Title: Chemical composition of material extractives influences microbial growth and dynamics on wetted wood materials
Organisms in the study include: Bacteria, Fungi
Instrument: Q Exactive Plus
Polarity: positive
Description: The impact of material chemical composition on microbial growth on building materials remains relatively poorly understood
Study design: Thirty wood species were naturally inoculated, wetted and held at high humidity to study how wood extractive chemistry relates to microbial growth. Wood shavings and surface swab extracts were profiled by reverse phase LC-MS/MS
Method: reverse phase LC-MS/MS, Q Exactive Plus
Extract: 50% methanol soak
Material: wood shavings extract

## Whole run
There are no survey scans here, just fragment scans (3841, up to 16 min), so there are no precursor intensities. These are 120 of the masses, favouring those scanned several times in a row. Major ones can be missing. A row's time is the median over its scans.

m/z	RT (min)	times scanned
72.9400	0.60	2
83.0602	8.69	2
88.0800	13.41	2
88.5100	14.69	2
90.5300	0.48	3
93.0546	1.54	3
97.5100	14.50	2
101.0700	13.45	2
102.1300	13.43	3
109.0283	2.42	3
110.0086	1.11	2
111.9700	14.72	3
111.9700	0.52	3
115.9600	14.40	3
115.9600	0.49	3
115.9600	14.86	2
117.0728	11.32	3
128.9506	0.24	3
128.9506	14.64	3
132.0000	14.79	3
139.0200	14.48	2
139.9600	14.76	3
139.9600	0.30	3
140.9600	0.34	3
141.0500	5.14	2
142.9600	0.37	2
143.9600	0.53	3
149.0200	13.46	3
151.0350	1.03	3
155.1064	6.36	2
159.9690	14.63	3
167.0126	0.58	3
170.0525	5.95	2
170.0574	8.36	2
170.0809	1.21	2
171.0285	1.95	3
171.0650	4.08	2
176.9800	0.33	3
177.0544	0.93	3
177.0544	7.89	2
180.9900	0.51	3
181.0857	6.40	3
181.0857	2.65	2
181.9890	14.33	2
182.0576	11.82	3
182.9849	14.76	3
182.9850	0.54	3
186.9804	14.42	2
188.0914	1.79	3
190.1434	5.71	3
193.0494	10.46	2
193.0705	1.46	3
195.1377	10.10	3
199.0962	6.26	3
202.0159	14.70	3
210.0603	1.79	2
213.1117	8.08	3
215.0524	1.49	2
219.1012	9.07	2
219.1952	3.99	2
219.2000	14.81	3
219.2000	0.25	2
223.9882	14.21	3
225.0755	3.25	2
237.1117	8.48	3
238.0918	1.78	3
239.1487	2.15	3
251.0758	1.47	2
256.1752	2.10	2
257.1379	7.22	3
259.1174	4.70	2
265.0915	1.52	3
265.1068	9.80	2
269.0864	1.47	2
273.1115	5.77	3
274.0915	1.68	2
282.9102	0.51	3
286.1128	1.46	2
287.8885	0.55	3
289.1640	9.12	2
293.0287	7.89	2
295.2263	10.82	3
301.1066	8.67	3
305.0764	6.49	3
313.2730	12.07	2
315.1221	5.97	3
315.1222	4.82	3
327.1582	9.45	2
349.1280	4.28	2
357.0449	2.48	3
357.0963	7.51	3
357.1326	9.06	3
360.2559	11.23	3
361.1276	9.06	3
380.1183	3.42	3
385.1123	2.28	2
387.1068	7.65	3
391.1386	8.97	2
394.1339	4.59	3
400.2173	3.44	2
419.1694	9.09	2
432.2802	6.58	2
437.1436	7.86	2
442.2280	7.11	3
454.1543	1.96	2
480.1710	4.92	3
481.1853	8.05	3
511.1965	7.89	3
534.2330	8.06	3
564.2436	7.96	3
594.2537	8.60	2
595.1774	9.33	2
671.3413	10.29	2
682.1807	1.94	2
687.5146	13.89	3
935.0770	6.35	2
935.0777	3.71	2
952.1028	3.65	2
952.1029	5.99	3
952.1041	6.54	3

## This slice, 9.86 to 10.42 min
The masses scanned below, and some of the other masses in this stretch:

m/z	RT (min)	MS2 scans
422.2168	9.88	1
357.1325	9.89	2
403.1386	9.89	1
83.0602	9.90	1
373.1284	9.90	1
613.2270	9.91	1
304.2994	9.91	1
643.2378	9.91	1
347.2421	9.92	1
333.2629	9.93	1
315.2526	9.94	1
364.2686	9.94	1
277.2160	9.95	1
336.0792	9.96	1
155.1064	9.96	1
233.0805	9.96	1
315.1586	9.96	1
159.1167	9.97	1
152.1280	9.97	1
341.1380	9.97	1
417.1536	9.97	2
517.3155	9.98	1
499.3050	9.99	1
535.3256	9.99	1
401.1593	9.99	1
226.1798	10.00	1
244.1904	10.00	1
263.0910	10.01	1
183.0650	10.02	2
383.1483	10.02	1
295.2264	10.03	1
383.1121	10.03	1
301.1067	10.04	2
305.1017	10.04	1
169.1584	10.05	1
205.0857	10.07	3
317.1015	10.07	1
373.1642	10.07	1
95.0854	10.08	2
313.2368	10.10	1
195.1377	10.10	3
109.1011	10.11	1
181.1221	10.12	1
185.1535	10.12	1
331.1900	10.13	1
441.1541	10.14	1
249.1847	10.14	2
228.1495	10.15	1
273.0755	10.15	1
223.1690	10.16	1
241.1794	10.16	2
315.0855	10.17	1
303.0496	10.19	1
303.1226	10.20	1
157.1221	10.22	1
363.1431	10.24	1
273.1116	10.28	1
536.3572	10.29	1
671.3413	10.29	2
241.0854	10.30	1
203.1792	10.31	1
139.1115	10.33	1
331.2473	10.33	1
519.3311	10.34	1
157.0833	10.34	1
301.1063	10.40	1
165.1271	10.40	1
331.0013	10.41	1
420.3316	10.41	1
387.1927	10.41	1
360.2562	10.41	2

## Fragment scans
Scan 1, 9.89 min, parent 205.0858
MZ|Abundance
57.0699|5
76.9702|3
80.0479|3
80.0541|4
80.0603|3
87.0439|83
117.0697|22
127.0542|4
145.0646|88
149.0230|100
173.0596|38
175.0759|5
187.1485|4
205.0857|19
Composition C12H13O3+; not identified further. Confidence 1.00.
Peaks: 205.0857 = C12H13O3+ (precursor); 175.0759 = C11H11O2+ loss of CH2O; 173.0596 = C11H9O2+ loss of CH4O; 149.0230 = C8H5O3+ loss of C4H8; 145.0646 = C10H9O+ loss of C2H4O2; 117.0697 = C9H9+ loss of C3H4O3; 87.0439 = C4H7O2+; 57.0699 = C4H9+

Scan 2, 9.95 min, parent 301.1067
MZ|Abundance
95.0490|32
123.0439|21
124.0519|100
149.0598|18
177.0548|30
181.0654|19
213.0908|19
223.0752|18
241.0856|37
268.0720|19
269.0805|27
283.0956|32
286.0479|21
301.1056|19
Ion C17H17O5+, likely [M+H]+ of C17H16O5; structure open. Confidence 0.83.
Peaks: 301.1056 = C17H17O5+ (precursor); 283.0956 = C17H15O4+ loss of H2O; 269.0805 = C16H13O4+ loss of CH4O; 268.0720 = C16H12O4+•; 241.0856 = C15H13O3+ loss of C2H4O2; 223.0752 = C15H11O2+ loss of C2H6O3; 213.0908 = C14H13O2+ loss of C3H4O3; 181.0654 = C13H9O+; 177.0548 = C10H9O3+; 149.0598 = C9H9O2+; 124.0519 = C7H8O2+•; 123.0439 = C7H7O2+; 95.0490 = C6H7O+
Ranked candidates for C17H16O5 [M+H]+: COc1cc(C=C(C=O)Oc2ccccc2OC)ccc1O (42%); 2,3-bis(4-hydroxy-3-methoxyphenyl)prop-2-enal, COc1cc(C=C(C=O)c2ccc(O)c(OC)c2)ccc1O (3%); something else (55%)

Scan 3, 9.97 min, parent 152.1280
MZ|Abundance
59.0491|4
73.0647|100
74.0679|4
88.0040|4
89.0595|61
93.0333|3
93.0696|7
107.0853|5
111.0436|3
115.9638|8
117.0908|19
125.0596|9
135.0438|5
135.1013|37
Ion C6H18NO3+, likely [M+NH4]+ of C6H14O3; structure open. Confidence 0.99. Class: Organooxygen compounds.
Peaks: 135.1013 = C6H15O3+ loss of NH3; 117.0908 = C6H13O2+ loss of H2O + NH3; 89.0595 = C4H9O2+; 73.0647 = C4H9O+
Ranked candidates for C6H14O3 [M+NH4]+: 2-(2-Ethoxyethoxy)ethanol, CCOCCOCCO (63%); something else (37%)

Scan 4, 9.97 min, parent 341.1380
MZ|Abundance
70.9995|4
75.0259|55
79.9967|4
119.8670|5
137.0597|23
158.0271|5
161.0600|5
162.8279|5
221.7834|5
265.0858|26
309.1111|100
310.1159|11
Ion formula probably C20H21O5+. Confidence 0.85.
Peaks: 309.1111 = C19H17O4+ loss of CH4O; 265.0858 = C17H13O3+ loss of C3H8O2; 161.0600 = C10H9O2+; 137.0597 = C8H9O2+

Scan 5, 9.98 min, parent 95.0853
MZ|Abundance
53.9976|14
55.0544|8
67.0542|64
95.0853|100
Composition C7H11+; not identified further. May be an in-source fragment. Confidence 0.99.
Peaks: 95.0853 = C7H11+ (precursor); 67.0542 = C5H7+ loss of C2H4; 55.0544 = C4H7+ loss of C3H4

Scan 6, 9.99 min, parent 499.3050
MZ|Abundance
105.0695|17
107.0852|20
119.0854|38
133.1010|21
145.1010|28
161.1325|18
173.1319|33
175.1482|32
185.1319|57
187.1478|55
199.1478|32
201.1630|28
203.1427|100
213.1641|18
Composition C30H43O6+; not identified further. Confidence 1.00.
Peaks: 213.1641 = C16H21+; 203.1427 = C14H19O+; 201.1630 = C15H21+; 199.1478 = C15H19+; 187.1478 = C14H19+; 185.1319 = C14H17+; 175.1482 = C13H19+; 173.1319 = C13H17+; 161.1325 = C12H17+; 145.1010 = C11H13+; 133.1010 = C10H13+; 119.0854 = C9H11+; 107.0852 = C8H11+; 105.0695 = C8H9+

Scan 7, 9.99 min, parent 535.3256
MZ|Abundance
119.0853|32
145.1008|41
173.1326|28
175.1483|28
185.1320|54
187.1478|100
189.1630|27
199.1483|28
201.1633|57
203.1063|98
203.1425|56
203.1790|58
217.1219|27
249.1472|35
Ion C30H47O8+, likely [M+H]+ of C30H46O8; structure open. Confidence 0.98.
Peaks: 249.1472 = C15H21O3+; 217.1219 = C14H17O2+; 203.1790 = C15H23+; 203.1425 = C14H19O+; 203.1063 = C13H15O2+; 201.1633 = C15H21+; 199.1483 = C15H19+; 189.1630 = C14H21+; 187.1478 = C14H19+; 185.1320 = C14H17+; 175.1483 = C13H19+; 173.1326 = C13H17+; 145.1008 = C11H13+; 119.0853 = C9H11+

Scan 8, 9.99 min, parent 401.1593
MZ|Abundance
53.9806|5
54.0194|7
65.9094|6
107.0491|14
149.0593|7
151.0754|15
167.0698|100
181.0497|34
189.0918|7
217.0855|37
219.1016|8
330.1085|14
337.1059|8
Ion formula probably C22H25O7+. Confidence 0.76.
Peaks: 337.1059 = C20H17O5+; 330.1085 = C18H18O6+•; 219.1016 = C13H15O3+; 217.0855 = C13H13O3+; 189.0918 = C12H13O2+; 181.0497 = C9H9O4+; 167.0698 = C9H11O3+; 151.0754 = C9H11O2+; 149.0593 = C9H9O2+; 107.0491 = C7H7O+

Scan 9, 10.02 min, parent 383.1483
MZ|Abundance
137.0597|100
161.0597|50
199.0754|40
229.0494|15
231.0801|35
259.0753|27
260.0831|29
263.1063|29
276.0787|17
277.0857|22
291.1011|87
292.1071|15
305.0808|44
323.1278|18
Composition C22H23O6+; not identified further. Confidence 1.00.
Peaks: 323.1278 = C20H19O4+ loss of C2H4O2; 305.0808 = C19H13O4+; 291.1011 = C19H15O3+ loss of C3H8O3; 277.0857 = C18H13O3+; 276.0787 = C18H12O3+•; 263.1063 = C18H15O2+; 260.0831 = C18H12O2+•; 231.0801 = C17H11O+; 229.0494 = C13H9O4+; 199.0754 = C13H11O2+; 161.0597 = C10H9O2+; 137.0597 = C8H9O2+

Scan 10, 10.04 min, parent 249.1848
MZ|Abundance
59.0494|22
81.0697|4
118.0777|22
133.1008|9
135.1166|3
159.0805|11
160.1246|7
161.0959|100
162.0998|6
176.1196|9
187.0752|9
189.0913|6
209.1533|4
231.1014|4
Composition C16H25O2+; not identified further. May be an in-source fragment. Confidence 0.98.
Peaks: 161.0959 = C11H13O+ loss of C5H12O; 133.1008 = C10H13+; 118.0777 = C9H10+•; 59.0494 = C3H7O+

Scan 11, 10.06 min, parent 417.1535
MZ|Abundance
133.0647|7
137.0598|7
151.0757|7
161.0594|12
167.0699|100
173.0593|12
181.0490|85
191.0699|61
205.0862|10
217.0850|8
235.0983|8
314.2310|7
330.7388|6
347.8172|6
Composition C22H25O8+; not identified further. Confidence 1.00. Class: Furanoid lignans.
Peaks: 217.0850 = C13H13O3+; 205.0862 = C12H13O3+; 191.0699 = C11H11O3+; 181.0490 = C9H9O4+; 173.0593 = C11H9O2+; 167.0699 = C9H11O3+; 161.0594 = C10H9O2+; 151.0757 = C9H11O2+; 137.0598 = C8H9O2+; 133.0647 = C9H9O+

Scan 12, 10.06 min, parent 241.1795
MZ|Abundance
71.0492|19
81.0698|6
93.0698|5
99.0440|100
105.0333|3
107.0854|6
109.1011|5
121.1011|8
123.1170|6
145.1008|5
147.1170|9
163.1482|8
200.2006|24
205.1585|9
Composition C14H25O3+; not identified further. Confidence 1.00.
Peaks: 205.1585 = C14H21O+ loss of 2 H2O; 163.1482 = C12H19+ loss of C2H6O3; 147.1170 = C11H15+; 145.1008 = C11H13+; 123.1170 = C9H15+; 121.1011 = C9H13+; 109.1011 = C8H13+; 107.0854 = C8H11+; 99.0440 = C5H7O2+; 93.0698 = C7H9+; 81.0698 = C6H9+; 71.0492 = C4H7O+

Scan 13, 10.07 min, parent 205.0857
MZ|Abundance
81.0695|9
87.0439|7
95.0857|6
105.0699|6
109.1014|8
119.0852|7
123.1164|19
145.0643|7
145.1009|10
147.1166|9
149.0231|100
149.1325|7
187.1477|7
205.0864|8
Composition C12H13O3+; not identified further. Confidence 0.97.
Peaks: 205.0864 = C12H13O3+ (precursor); 149.0231 = C8H5O3+ loss of C4H8; 145.0643 = C10H9O+ loss of C2H4O2; 119.0852 = C9H11+ loss of C3H2O3; 105.0699 = C8H9+; 87.0439 = C4H7O2+; 81.0695 = C6H9+
Ranked candidates for C12H14O4 [M+H-H2O]+: Monobutyl phthalate, CCCCOC(=O)c1ccccc1C(=O)O (10%); something else (90%)

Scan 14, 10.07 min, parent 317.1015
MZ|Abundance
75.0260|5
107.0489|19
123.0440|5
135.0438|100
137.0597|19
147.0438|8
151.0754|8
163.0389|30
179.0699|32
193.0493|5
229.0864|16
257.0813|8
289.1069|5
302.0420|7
Ion C17H17O6+, likely [M+H]+ of C17H16O6; structure open. Confidence 0.91.
Peaks: 289.1069 = C16H17O5+ loss of CO; 257.0813 = C15H13O4+ loss of C2H4O2; 229.0864 = C14H13O3+ loss of C3H4O3; 193.0493 = C10H9O4+; 179.0699 = C10H11O3+; 163.0389 = C9H7O3+; 151.0754 = C9H11O2+; 147.0438 = C9H7O2+; 137.0597 = C8H9O2+; 135.0438 = C8H7O2+; 123.0440 = C7H7O2+; 107.0489 = C7H7O+
Ranked candidates for C17H16O6 [M+H]+: COc1cc(C2COc3cc(O)ccc3C2=O)cc(OC)c1O (10%); violanone, COc1ccc(C2COc3cc(O)ccc3C2=O)c(OC)c1O (9%); COc1cc(C2COc3cc(O)ccc3C2=O)cc(O)c1OC (in silico) (8%); something else (73%)

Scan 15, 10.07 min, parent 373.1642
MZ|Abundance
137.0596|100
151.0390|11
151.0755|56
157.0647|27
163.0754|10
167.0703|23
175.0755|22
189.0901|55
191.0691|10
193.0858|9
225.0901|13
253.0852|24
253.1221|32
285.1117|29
Ion C21H25O6+, likely [M+H]+ of C21H24O6; structure open. Confidence 0.89.
Peaks: 285.1117 = C17H17O4+ loss of C4H8O2; 253.1221 = C17H17O2+; 253.0852 = C16H13O3+; 225.0901 = C15H13O2+; 193.0858 = C11H13O3+; 191.0691 = C11H11O3+; 189.0901 = C12H13O2+; 175.0755 = C11H11O2+; 167.0703 = C9H11O3+; 163.0754 = C10H11O2+; 157.0647 = C11H9O+; 151.0755 = C9H11O2+; 151.0390 = C8H7O3+; 137.0596 = C8H9O2+

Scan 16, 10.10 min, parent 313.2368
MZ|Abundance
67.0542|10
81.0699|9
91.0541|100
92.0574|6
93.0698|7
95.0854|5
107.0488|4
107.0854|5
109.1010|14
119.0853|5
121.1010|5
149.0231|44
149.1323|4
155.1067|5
Composition C18H33O4+; not identified further. Confidence 1.00.
Peaks: 155.1067 = C9H15O2+; 121.1010 = C9H13+; 119.0853 = C9H11+; 109.1010 = C8H13+; 107.0854 = C8H11+; 107.0488 = C7H7O+; 95.0854 = C7H11+; 93.0698 = C7H9+; 91.0541 = C7H7+; 81.0699 = C6H9+; 67.0542 = C5H7+

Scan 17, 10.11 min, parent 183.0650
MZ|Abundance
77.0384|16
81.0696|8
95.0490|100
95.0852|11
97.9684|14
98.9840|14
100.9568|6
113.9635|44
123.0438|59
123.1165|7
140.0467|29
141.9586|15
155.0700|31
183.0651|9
Ion C9H11O4+, likely [M+H]+ of C9H10O4; structure open. Confidence 0.98.
Peaks: 183.0651 = C9H11O4+ (precursor); 155.0700 = C8H11O3+ loss of CO; 140.0467 = C7H8O3+•; 123.0438 = C7H7O2+ loss of C2H4O2; 95.0852 = C7H11+ loss of C2O4; 95.0490 = C6H7O+ loss of C3H4O3; 81.0696 = C6H9+; 77.0384 = C6H5+
Ranked candidates for C9H10O4 [M+H]+: Syringaldehyde, COc1cc(C=O)cc(OC)c1O (32%); something else (68%)

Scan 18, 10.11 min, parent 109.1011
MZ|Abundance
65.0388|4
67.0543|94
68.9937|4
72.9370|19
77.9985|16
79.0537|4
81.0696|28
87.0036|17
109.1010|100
Composition C8H13+; not identified further. Confidence 1.00.
Peaks: 109.1010 = C8H13+ (precursor); 81.0696 = C6H9+ loss of C2H4; 79.0537 = C6H7+ loss of C2H6; 67.0543 = C5H7+ loss of C3H6; 65.0388 = C5H5+ loss of C3H8

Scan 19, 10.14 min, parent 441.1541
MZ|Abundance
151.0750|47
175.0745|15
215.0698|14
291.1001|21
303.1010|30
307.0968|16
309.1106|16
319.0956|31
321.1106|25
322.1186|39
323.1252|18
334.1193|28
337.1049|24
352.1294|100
C24H25O8+ fits the precursor's mass; [M+H]+ of C24H24O8. Structure not assigned.
Peaks: 352.1294 = C21H20O5+•; 337.1049 = C20H17O5+; 334.1193 = C21H18O4+•; 322.1186 = C20H18O4+•; 321.1106 = C20H17O4+; 319.0956 = C20H15O4+; 309.1106 = C19H17O4+; 307.0968 = C19H15O4+; 303.1010 = C20H15O3+; 291.1001 = C19H15O3+; 215.0698 = C13H11O3+; 175.0745 = C11H11O2+; 151.0750 = C9H11O2+

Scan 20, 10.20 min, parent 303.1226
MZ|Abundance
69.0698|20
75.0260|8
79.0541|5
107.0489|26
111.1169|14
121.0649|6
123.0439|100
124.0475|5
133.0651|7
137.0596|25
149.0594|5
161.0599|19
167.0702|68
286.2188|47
Ion C17H19O5+, likely [M+H]+ of C17H18O5; structure open. Confidence 0.94. Class: Isoflavonoids.
Peaks: 167.0702 = C9H11O3+; 161.0599 = C10H9O2+; 149.0594 = C9H9O2+; 137.0596 = C8H9O2+; 133.0651 = C9H9O+; 123.0439 = C7H7O2+; 121.0649 = C8H9O+; 107.0489 = C7H7O+; 79.0541 = C6H7+; 69.0698 = C5H9+
Ranked candidates for C17H18O5 [M+H]+: COc1ccc(C2COc3cc(O)ccc3C2)c(OC)c1O (35%); 3-(2-Hydroxy-3,4-dimethoxyphenyl)-7-chromanol, COc1ccc(C2COc3cc(O)ccc3C2)c(O)c1OC (14%); Sphaerosin, COc1c(O)ccc(C2COc3cc(O)ccc3C2)c1OC (7%); COc1cc(C2COc3cc(O)ccc3C2)cc(O)c1OC (5%); COc1cc(OC)c(C2COc3cc(O)ccc3C2)cc1O (in silico) (3%); something else (36%)

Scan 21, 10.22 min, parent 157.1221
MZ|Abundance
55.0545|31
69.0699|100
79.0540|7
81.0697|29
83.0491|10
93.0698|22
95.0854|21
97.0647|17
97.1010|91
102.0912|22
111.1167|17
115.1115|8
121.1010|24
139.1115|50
Ion C9H17O2+, likely [M+H]+ of C9H16O2; structure open. Confidence 0.96. Class: Lactones.
Peaks: 139.1115 = C9H15O+ loss of H2O; 121.1010 = C9H13+ loss of 2 H2O; 115.1115 = C7H15O+ loss of C2H2O; 111.1167 = C8H15+ loss of CH2O2; 97.1010 = C7H13+ loss of C2H4O2; 97.0647 = C6H9O+ loss of C3H8O; 95.0854 = C7H11+ loss of C2H6O2; 93.0698 = C7H9+; 83.0491 = C5H7O+ loss of C4H10O; 81.0697 = C6H9+ loss of C3H8O2; 79.0540 = C6H7+; 69.0699 = C5H9+ loss of C4H8O2; 55.0545 = C4H7+
Ranked candidates for C9H16O2 [M+H]+: Delta-nonalactone, CCCCC1CCCC(=O)O1 (5%); 5-butan-2-yl-3-methyloxolan-2-one, CCC(C)C1CC(C)C(=O)O1 (4%); 3-methyl-6-propyloxan-2-one, CCCC1CCC(C)C(=O)O1 (4%); 7-ethyl-3-methyloxepan-2-one, CCC1CCCC(C)C(=O)O1 (4%); something else (83%)

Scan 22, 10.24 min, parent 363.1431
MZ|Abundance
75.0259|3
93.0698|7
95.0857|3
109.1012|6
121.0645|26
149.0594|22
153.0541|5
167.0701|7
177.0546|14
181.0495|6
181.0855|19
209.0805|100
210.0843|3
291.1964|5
Level 3: related to the [M+H]+ ion of Dendrophenol, COc1cc(CCc2cc(OC)c(O)c(OC)c2)ccc1O, with +C2H2O2 (+58.0055 Da). That gives C19H22O7 ([M+H]+). The formula is firmer than the structure.
Peaks: 209.0805 = C11H13O4+; 181.0855 = C10H13O3+; 177.0546 = C10H9O3+; 167.0701 = C9H11O3+; 153.0541 = C8H9O3+; 149.0594 = C9H9O2+; 121.0645 = C8H9O+; 93.0698 = C7H9+

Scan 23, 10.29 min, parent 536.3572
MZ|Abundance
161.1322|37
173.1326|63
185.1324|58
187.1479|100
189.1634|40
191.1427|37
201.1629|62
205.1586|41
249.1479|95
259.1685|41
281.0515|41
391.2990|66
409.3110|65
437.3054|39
Low-mass fragments fit 173.1326 C13H17+, 161.1322 C12H17+. No confident formula. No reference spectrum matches.

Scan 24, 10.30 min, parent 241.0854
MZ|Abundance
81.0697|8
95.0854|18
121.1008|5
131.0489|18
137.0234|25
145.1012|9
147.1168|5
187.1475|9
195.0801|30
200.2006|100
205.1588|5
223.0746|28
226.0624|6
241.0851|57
Ion C15H13O3+, likely [M+H]+ of C15H12O3; structure open.

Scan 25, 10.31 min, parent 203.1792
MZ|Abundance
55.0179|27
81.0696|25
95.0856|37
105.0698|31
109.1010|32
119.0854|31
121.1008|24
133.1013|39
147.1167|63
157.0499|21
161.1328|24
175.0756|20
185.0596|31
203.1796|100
Composition C15H23+; not identified further. Confidence 1.00.
Peaks: 203.1796 = C15H23+ (precursor); 161.1328 = C12H17+ loss of C3H6; 147.1167 = C11H15+ loss of C4H8; 133.1013 = C10H13+ loss of C5H10; 121.1008 = C9H13+ loss of C6H10; 119.0854 = C9H11+ loss of C6H12; 109.1010 = C8H13+ loss of C7H10; 105.0698 = C8H9+ loss of C7H14; 95.0856 = C7H11+; 81.0696 = C6H9+

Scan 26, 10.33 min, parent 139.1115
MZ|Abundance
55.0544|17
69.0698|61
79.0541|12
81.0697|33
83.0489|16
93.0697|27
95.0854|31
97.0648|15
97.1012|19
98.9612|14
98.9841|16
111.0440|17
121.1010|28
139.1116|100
Composition C9H15O+; not identified further. Confidence 1.00.
Peaks: 139.1116 = C9H15O+ (precursor); 121.1010 = C9H13+ loss of H2O; 97.1012 = C7H13+ loss of C2H2O; 97.0648 = C6H9O+ loss of C3H6; 95.0854 = C7H11+ loss of C2H4O; 93.0697 = C7H9+ loss of C2H6O; 83.0489 = C5H7O+ loss of C4H8; 81.0697 = C6H9+ loss of C3H6O; 79.0541 = C6H7+ loss of C3H8O; 69.0698 = C5H9+ loss of C4H6O; 55.0544 = C4H7+ loss of C5H8O

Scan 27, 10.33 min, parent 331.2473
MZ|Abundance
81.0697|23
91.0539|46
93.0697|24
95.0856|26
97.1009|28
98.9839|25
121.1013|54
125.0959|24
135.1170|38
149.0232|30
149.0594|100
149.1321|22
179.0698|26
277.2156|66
Ion C18H35O5+, likely [M+H]+ of C18H34O5; structure open. Confidence 0.93.
Peaks: 277.2156 = C18H29O2+ loss of 3 H2O; 149.1321 = C11H17+; 149.0594 = C9H9O2+; 135.1170 = C10H15+; 125.0959 = C8H13O+; 121.1013 = C9H13+; 97.1009 = C7H13+; 95.0856 = C7H11+; 93.0697 = C7H9+; 91.0539 = C7H7+; 81.0697 = C6H9+

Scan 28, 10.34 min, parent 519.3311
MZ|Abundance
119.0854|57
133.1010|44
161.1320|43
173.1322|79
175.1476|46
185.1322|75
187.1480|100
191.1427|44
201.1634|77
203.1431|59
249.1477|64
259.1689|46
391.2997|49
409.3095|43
Tentatively CC1(C)CCC2(C(=O)O)CCC3(C)C(=CCC4C5(C)CC(O)C(O)C(C)(C(=O)O)C5CCC43C)C2C1O or a related isomer (C30H46O7, [M+H]+). Confidence 0.69. Class: Prenol lipids.
Peaks: 409.3095 = C28H41O2+; 391.2997 = C28H39O+; 259.1689 = C17H23O2+; 249.1477 = C15H21O3+; 203.1431 = C14H19O+; 201.1634 = C15H21+; 191.1427 = C13H19O+; 187.1480 = C14H19+; 185.1322 = C14H17+; 175.1476 = C13H19+; 173.1322 = C13H17+; 161.1320 = C12H17+; 133.1010 = C10H13+; 119.0854 = C9H11+

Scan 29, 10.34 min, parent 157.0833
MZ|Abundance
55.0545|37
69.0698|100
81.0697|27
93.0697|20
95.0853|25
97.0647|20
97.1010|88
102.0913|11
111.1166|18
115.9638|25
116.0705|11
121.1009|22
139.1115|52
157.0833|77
Ion formula probably C6H14NaO3+. The call may need more than this one scan. Much of the strong signal is not assigned to this ion.

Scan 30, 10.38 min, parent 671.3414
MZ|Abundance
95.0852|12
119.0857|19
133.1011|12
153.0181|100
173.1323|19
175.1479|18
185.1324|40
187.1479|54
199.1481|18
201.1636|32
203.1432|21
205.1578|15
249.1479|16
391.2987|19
[M+H]+ of C37H50O11; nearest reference CC1(C)CCC2(C(=O)O)CCC3(C)C(=CCC4C5(C)CC(OC(=O)c6cc(O)c(O)c(O)c6)C(O)C(C)(C(=O)O)C5CCC43C)C2C1O, or a close isomer. Ambiguous: CC1(C)CCC2(C(=O)O)CCC3(C)C(=CCC4C5(C)CC(O)C(OC(=O)c6cc(O)c(O)c(O)c6)C(C)(C(=O)O)C5CCC43C)C2C1O fits too.
Peaks: 391.2987 = C28H39O+; 249.1479 = C15H21O3+; 203.1432 = C14H19O+; 201.1636 = C15H21+; 199.1481 = C15H19+; 187.1479 = C14H19+; 185.1324 = C14H17+; 175.1479 = C13H19+; 173.1323 = C13H17+; 153.0181 = C7H5O4+; 133.1011 = C10H13+; 119.0857 = C9H11+

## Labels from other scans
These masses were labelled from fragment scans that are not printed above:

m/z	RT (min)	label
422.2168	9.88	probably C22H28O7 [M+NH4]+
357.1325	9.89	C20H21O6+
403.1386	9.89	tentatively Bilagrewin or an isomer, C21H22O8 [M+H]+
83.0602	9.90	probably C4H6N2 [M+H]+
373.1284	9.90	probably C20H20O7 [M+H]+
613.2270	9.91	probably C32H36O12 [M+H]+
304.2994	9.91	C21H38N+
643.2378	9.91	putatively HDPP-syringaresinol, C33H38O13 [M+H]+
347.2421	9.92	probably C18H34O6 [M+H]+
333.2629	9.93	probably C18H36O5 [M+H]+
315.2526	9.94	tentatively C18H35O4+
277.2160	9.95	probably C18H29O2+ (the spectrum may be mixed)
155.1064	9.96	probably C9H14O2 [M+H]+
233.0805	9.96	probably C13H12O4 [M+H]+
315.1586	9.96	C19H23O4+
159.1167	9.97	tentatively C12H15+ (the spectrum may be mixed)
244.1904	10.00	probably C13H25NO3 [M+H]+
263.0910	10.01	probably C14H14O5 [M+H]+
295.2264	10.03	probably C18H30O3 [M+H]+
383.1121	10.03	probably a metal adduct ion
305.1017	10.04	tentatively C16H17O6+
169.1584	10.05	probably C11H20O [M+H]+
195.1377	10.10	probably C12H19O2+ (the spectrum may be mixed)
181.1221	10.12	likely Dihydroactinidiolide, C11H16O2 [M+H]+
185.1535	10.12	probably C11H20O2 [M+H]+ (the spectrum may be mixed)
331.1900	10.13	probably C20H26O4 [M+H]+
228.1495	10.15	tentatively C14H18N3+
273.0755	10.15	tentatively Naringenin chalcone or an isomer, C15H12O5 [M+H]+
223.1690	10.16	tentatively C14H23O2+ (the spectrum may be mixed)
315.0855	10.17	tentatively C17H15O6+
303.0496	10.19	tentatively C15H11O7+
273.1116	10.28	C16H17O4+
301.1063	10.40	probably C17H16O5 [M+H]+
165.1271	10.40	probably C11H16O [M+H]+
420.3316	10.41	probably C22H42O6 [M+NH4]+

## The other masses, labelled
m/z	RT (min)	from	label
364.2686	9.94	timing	probably [M+NH4]+ of the molecule that gives 347.2421 (C18H34O6)
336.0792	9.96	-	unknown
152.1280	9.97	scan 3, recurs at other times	probably C6H14O3 [M+NH4]+ (perhaps background, or a peak's tail)
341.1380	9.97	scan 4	tentatively C20H21O5+
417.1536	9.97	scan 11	C22H25O8+
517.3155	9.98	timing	probably [M+H-H2O]+ of the molecule that gives 535.3256 (C30H46O8)
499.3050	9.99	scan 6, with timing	probably [M+H-2H2O]+ of the molecule that gives 535.3256 (C30H46O8)
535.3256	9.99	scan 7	probably C30H46O8 [M+H]+
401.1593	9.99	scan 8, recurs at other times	tentatively C22H25O7+ (perhaps background, or a peak's tail)
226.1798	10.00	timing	probably [M+H-H2O]+ of the molecule that gives 244.1904 (C13H25NO3)
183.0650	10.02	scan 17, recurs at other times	probably C9H10O4 [M+H]+ (perhaps background, or a peak's tail)
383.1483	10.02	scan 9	C22H23O6+
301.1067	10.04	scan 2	probably C17H16O5 [M+H]+
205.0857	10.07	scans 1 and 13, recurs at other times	C12H13O3+ (perhaps background, or a peak's tail)
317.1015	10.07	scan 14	probably C17H16O6 [M+H]+
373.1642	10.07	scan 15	probably C21H24O6 [M+H]+
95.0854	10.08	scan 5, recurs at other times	C7H11+ (perhaps background, or a peak's tail)
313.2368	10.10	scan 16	C18H33O4+
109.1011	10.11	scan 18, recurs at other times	C8H13+ (perhaps background, or a peak's tail)
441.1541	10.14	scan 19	probably C24H24O8 [M+H]+
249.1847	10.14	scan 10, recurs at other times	C16H25O2+ (perhaps background, or a peak's tail)
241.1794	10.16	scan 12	C14H25O3+
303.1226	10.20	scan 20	probably C17H18O5 [M+H]+
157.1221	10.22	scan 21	probably C9H16O2 [M+H]+
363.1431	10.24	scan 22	probably C19H22O7 [M+H]+
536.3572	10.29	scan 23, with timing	probably [M+NH4]+ of the molecule that gives 519.3311 (C30H46O7)
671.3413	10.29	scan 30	tentatively CC1(C)CCC2(C(=O)O)CCC3(C)C(=CCC4C5(C)CC(OC(=O)c6cc(O)c(O)c(O)c6)C(O)C(C)(C(=O)O)C5CCC43C)C2C1O or an isomer, C37H50O11 [M+H]+
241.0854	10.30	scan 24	probably C15H12O3 [M+H]+
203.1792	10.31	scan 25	C15H23+
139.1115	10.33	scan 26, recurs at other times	C9H15O+ (perhaps background, or a peak's tail)
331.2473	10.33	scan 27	probably C18H34O5 [M+H]+
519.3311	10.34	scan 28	tentatively CC1(C)CCC2(C(=O)O)CCC3(C)C(=CCC4C5(C)CC(O)C(O)C(C)(C(=O)O)C5CCC43C)C2C1O or an isomer, C30H46O7 [M+H]+
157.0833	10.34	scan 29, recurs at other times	tentatively C6H14NaO3+ (the spectrum may be mixed) (perhaps background, or a peak's tail)
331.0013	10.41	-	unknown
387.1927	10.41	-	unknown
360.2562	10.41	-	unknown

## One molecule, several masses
- At 9.92 min, 2 masses probably come from one molecule, C18H34O6: 347.2421 [M+H]+ and 364.2686 [M+NH4]+.
- At 9.99 min, 3 masses probably come from one molecule, C30H46O8: 535.3256 [M+H]+, 517.3155 [M+H-H2O]+ and 499.3050 [M+H-2H2O]+.
- At 10.00 min, 2 masses probably come from one molecule, C13H25NO3: 244.1904 [M+H]+ and 226.1798 [M+H-H2O]+.
- At 10.34 min, 2 masses probably come from one molecule, tentatively CC1(C)CCC2(C(=O)O)CCC3(C)C(=CCC4C5(C)CC(O)C(O)C(C)(C(=O)O)C5CCC43C)C2C1O or an isomer (C30H46O7): 519.3311 [M+H]+ and 536.3572 [M+NH4]+.